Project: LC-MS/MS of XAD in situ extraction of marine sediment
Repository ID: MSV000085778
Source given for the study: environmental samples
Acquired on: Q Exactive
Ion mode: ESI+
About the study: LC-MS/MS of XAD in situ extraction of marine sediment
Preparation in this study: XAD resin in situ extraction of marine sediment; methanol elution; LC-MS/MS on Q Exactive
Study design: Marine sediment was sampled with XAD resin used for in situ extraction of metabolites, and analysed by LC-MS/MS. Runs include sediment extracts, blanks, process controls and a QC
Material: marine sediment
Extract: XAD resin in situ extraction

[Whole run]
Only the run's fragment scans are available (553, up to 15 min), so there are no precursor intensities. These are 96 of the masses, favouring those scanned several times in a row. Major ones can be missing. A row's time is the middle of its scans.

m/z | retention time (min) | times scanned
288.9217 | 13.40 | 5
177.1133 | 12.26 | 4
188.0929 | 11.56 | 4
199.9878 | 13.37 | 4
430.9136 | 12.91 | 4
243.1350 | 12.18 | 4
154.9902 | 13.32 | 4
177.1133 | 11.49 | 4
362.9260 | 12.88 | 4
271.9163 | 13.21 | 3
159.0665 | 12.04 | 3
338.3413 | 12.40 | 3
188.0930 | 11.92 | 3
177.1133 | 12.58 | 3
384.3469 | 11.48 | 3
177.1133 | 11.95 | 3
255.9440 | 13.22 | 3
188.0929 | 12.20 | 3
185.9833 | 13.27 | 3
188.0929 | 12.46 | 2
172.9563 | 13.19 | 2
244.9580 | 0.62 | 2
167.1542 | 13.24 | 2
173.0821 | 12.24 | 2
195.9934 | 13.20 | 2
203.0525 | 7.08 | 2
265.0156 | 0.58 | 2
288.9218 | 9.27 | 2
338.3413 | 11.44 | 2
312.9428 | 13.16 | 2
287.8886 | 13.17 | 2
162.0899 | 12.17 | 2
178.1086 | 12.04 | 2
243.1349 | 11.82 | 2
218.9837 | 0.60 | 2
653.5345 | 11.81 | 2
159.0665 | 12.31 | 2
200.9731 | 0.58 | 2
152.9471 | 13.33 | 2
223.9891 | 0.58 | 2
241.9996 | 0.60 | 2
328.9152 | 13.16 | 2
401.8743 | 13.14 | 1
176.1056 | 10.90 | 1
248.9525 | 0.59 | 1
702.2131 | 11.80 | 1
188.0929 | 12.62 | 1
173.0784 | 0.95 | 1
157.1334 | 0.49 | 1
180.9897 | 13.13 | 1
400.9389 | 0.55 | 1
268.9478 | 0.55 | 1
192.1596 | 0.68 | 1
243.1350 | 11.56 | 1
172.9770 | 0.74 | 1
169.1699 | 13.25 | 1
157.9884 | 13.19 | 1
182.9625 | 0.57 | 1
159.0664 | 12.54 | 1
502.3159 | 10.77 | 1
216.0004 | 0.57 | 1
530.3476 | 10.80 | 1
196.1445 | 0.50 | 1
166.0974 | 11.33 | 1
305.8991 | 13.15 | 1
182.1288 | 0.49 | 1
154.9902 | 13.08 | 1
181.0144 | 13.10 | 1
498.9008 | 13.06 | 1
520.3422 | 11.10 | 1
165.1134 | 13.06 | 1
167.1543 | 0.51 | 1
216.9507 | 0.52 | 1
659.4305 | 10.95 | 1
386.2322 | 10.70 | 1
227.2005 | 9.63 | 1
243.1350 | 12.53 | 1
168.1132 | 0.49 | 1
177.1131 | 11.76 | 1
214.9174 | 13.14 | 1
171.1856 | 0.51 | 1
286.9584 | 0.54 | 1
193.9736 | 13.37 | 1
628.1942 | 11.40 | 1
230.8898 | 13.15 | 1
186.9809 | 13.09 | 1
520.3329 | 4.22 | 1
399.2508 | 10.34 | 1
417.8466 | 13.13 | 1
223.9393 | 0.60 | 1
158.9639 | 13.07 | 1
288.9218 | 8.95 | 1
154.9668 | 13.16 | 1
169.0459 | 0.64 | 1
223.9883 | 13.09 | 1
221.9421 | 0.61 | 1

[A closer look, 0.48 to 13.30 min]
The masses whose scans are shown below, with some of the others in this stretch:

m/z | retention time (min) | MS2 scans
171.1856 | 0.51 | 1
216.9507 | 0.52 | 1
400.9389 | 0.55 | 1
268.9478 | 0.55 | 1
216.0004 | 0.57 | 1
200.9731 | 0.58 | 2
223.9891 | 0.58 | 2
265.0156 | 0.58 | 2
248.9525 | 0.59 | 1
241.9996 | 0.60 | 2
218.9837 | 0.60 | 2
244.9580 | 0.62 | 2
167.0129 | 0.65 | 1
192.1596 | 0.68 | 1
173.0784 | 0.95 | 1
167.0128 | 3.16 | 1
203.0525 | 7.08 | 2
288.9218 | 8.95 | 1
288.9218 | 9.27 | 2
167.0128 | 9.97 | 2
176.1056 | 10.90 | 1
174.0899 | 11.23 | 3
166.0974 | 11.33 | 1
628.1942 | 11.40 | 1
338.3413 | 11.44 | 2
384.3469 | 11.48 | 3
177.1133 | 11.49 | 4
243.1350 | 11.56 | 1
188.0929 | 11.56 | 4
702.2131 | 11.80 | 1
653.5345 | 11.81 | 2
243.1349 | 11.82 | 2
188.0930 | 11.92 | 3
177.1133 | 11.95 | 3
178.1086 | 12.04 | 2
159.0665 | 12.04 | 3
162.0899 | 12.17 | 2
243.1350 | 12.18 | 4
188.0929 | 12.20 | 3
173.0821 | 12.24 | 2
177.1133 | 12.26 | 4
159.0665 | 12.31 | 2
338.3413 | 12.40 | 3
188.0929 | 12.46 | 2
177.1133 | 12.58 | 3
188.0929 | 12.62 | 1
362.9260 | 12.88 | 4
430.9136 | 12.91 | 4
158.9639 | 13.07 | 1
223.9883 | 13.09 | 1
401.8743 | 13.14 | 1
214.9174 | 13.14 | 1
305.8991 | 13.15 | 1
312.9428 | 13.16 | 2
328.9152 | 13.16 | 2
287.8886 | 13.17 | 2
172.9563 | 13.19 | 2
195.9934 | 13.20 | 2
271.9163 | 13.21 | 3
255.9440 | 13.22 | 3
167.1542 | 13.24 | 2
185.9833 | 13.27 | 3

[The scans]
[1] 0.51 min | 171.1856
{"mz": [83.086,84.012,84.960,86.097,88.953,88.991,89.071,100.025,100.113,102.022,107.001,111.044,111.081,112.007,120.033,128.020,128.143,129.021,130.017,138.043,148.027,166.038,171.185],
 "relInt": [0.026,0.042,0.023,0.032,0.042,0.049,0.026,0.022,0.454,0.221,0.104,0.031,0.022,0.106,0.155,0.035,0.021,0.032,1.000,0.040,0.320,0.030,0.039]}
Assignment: Tentative composition C10H23N2+. Some main peaks are unassigned, so the spectrum may be mixed.

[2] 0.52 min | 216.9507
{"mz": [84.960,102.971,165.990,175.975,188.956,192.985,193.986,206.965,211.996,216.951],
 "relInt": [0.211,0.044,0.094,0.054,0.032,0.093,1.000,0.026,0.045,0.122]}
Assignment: Likely inorganic or metal-containing ion.

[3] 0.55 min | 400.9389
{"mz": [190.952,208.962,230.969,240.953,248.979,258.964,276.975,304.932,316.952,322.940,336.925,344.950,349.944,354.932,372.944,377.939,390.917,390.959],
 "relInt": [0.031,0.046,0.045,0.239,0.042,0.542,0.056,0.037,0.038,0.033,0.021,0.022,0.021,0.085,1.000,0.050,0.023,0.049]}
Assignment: Likely inorganic or metal-containing ion.

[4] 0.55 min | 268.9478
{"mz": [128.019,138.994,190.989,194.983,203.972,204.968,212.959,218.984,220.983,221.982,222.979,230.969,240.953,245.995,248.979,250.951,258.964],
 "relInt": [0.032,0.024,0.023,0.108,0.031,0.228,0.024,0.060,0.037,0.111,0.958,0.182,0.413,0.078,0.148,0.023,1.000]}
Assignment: Likely inorganic or metal-containing ion.

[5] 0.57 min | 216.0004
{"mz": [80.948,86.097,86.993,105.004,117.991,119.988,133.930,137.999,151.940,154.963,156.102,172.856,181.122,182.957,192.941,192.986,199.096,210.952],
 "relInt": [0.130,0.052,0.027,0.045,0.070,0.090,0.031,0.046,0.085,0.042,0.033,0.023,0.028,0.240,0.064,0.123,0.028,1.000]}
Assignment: Likely inorganic or metal-containing ion.

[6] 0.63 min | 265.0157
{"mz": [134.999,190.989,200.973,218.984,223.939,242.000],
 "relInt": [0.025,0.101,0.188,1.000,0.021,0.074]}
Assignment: Likely metal adduct ion.

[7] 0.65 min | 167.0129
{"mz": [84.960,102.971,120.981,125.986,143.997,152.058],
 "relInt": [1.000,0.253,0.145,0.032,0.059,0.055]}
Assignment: Likely inorganic or metal-containing ion.

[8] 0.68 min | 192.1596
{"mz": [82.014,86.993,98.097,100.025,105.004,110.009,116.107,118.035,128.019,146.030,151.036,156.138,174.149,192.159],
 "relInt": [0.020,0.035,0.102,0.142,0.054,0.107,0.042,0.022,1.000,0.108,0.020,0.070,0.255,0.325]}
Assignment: The ion is C9H22NO3+. Some main peaks are unassigned, so the spectrum may be mixed.

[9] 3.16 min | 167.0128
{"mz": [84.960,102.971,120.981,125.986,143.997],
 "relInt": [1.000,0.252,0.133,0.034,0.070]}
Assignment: Likely inorganic or metal-containing ion.

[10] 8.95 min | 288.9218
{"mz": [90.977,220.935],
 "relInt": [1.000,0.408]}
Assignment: Likely inorganic or metal-containing ion. This scan alone may not settle the call.

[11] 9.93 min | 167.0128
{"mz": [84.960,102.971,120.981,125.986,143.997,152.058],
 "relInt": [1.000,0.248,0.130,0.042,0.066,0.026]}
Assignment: Likely inorganic or metal-containing ion.

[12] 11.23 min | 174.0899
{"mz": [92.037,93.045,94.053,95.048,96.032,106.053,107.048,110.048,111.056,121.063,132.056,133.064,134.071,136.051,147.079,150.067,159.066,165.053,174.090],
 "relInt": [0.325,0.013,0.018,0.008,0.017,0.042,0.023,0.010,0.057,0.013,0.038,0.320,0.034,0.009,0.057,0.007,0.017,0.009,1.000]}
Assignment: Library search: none. Formula: undetermined. Losses from the precursor: HCN to 147.079. Fragments with one fitting formula: 134.071 C7H8N3+, 132.056 C7H6N3+.

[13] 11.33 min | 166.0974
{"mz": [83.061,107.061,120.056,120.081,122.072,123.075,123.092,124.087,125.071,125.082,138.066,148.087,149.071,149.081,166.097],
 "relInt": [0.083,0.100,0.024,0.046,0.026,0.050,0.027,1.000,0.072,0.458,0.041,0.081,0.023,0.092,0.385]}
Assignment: Ion C8H12N3O+, likely [M+H]+ of C8H11N3O; structure open.
Assigned peaks:
83.061 C4H7N2+ loss of C4H5NO
107.061 C6H7N2+ loss of C2H5NO
124.087 C6H10N3+ loss of C2H2O
125.071 C6H9N2O+ loss of C2H3N
138.066 C6H8N3O+ loss of C2H4
148.087 C8H10N3+ loss of H2O
166.097 C8H12N3O+ precursor
Candidates for C8H11N3O [M+H]+, with the chance of each:
N-(2,5-dimethylpyrimidin-4-yl)acetamide, CC(=O)Nc1nc(C)ncc1C (in silico) (9%)
CC(=O)Nc1cnc(C)nc1C (in silico) (4%)
CC(=O)Nc1nc(C)cnc1C (in silico) (4%)
other (83%)

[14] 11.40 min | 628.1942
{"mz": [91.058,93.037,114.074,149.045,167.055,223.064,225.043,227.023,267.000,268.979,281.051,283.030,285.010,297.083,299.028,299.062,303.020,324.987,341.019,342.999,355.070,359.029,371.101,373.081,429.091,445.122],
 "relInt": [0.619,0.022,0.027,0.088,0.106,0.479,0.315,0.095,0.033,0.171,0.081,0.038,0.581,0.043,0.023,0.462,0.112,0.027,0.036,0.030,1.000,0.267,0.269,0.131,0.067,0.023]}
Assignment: Likely siloxane background ion.

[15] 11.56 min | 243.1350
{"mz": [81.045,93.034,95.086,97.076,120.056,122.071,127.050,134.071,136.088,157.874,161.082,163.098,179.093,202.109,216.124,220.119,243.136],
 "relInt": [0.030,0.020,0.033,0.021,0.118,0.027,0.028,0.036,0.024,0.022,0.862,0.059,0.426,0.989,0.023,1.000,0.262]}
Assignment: The ion is C12H15N6+. Another ion of the same compound would help confirm this.
Assigned peaks:
120.056 C6H6N3+
161.082 C8H9N4+ loss of C4H6N2
163.098 C8H11N4+ loss of C4H4N2
202.109 C10H12N5+ loss of C2H3N
243.136 C12H15N6+ precursor

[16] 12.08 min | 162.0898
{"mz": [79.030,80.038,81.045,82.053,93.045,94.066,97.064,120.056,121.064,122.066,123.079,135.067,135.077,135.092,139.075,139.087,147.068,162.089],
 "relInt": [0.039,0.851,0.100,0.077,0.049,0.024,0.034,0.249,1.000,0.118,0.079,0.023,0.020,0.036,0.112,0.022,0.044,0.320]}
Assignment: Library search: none. Formula: undetermined. Fragments with one fitting formula: 120.056 C6H6N3+.

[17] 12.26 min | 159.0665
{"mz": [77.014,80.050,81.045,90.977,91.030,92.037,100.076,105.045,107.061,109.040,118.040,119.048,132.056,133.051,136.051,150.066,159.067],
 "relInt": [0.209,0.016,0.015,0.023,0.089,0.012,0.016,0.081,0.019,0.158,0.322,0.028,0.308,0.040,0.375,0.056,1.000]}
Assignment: The ion is C8H7N4+.
Assigned peaks:
77.014 C4HN2+ loss of C4H6N2
81.045 C4H5N2+ loss of C4H2N2
91.030 C5H3N2+ loss of C3H4N2
105.045 C6H5N2+ loss of C2H2N2
118.040 C6H4N3+ loss of C2H3N
132.056 C7H6N3+ loss of HCN
133.051 C6H5N4+ loss of C2H2
159.067 C8H7N4+ precursor

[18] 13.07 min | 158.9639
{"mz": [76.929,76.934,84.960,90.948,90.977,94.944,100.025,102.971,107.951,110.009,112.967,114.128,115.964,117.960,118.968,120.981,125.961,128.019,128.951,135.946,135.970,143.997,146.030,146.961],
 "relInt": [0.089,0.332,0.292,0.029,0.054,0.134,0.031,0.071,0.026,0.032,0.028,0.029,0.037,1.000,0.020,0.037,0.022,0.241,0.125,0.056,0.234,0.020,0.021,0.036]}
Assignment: Likely salt cluster ion.

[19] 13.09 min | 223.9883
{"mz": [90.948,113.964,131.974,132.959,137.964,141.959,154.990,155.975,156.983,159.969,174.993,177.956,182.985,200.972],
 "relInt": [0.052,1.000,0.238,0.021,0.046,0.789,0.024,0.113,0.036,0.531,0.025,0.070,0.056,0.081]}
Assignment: Likely inorganic or metal-containing ion.

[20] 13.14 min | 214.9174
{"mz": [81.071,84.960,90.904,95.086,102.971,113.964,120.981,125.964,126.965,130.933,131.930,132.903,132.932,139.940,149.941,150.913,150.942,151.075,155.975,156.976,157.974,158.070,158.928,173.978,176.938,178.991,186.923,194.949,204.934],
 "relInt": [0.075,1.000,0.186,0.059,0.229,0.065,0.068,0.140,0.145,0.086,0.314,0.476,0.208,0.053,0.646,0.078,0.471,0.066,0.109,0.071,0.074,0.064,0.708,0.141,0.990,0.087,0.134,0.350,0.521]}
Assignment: Likely inorganic or metal-containing ion.

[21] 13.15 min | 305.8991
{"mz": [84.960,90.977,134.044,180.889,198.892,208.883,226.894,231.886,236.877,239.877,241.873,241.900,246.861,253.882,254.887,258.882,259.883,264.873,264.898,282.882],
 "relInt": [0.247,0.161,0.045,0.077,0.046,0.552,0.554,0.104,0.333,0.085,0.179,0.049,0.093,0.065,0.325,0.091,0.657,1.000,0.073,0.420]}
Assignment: Likely inorganic or metal-containing ion.

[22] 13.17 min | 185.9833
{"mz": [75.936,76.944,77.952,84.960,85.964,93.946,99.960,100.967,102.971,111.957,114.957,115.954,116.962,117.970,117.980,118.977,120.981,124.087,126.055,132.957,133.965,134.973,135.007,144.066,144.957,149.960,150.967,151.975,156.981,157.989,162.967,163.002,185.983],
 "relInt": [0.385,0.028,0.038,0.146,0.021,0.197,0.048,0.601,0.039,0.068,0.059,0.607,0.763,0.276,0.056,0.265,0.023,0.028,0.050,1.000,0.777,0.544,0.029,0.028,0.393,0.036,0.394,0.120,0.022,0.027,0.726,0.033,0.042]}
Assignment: Likely inorganic or metal-containing ion.

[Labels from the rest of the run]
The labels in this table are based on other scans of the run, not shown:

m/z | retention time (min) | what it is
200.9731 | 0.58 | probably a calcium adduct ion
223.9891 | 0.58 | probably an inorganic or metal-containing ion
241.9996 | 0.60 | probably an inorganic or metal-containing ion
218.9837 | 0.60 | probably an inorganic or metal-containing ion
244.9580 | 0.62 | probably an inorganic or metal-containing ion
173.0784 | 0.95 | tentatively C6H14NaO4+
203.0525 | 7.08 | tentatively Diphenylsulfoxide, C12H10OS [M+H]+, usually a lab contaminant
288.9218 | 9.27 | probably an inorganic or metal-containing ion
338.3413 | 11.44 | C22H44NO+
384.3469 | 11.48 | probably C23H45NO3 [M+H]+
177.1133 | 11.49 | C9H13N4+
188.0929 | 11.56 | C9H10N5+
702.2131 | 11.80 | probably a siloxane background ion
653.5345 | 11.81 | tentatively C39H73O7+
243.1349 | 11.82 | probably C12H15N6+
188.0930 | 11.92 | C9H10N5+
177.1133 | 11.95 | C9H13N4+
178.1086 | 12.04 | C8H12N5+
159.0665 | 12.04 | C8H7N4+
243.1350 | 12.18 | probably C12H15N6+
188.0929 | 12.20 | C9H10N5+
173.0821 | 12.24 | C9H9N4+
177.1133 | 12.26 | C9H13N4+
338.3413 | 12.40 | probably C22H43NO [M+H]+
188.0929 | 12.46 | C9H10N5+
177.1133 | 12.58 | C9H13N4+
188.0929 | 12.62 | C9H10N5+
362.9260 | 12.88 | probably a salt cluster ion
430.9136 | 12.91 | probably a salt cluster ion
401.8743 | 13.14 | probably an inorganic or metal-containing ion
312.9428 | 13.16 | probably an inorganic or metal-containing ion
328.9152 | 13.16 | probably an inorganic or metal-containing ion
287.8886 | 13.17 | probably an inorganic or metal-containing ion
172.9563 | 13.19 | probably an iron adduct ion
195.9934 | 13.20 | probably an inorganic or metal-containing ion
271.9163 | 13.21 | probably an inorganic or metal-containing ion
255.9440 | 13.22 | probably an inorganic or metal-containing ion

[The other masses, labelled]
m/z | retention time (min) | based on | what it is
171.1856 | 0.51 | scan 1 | tentatively C10H23N2+ (the spectrum may be mixed)
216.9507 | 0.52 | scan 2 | probably an inorganic or metal-containing ion
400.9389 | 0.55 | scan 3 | probably an inorganic or metal-containing ion
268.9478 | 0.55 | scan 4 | probably an inorganic or metal-containing ion
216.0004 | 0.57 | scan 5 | probably an inorganic or metal-containing ion
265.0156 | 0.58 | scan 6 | probably a metal adduct ion
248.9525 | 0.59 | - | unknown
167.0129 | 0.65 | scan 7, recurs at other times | probably an inorganic or metal-containing ion (perhaps background, or a peak's tail)
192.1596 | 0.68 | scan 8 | probably C9H22NO3+ (the spectrum may be mixed)
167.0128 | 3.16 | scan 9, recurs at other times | probably an inorganic or metal-containing ion (perhaps background, or a peak's tail)
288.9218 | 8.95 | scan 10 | probably an inorganic or metal-containing ion
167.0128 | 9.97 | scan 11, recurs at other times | probably an inorganic or metal-containing ion (perhaps background, or a peak's tail)
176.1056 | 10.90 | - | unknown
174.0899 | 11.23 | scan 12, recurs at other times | unknown (perhaps background, or a peak's tail)
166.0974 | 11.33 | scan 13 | probably C8H11N3O [M+H]+
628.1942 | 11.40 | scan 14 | probably a siloxane background ion
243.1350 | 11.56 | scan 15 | probably C12H15N6+
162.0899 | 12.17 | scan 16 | unknown
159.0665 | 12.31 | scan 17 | C8H7N4+
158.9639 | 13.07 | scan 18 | probably a salt cluster ion
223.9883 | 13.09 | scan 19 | probably an inorganic or metal-containing ion
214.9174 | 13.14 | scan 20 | probably an inorganic or metal-containing ion
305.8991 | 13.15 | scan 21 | probably an inorganic or metal-containing ion
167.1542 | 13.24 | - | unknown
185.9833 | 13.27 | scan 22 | probably an inorganic or metal-containing ion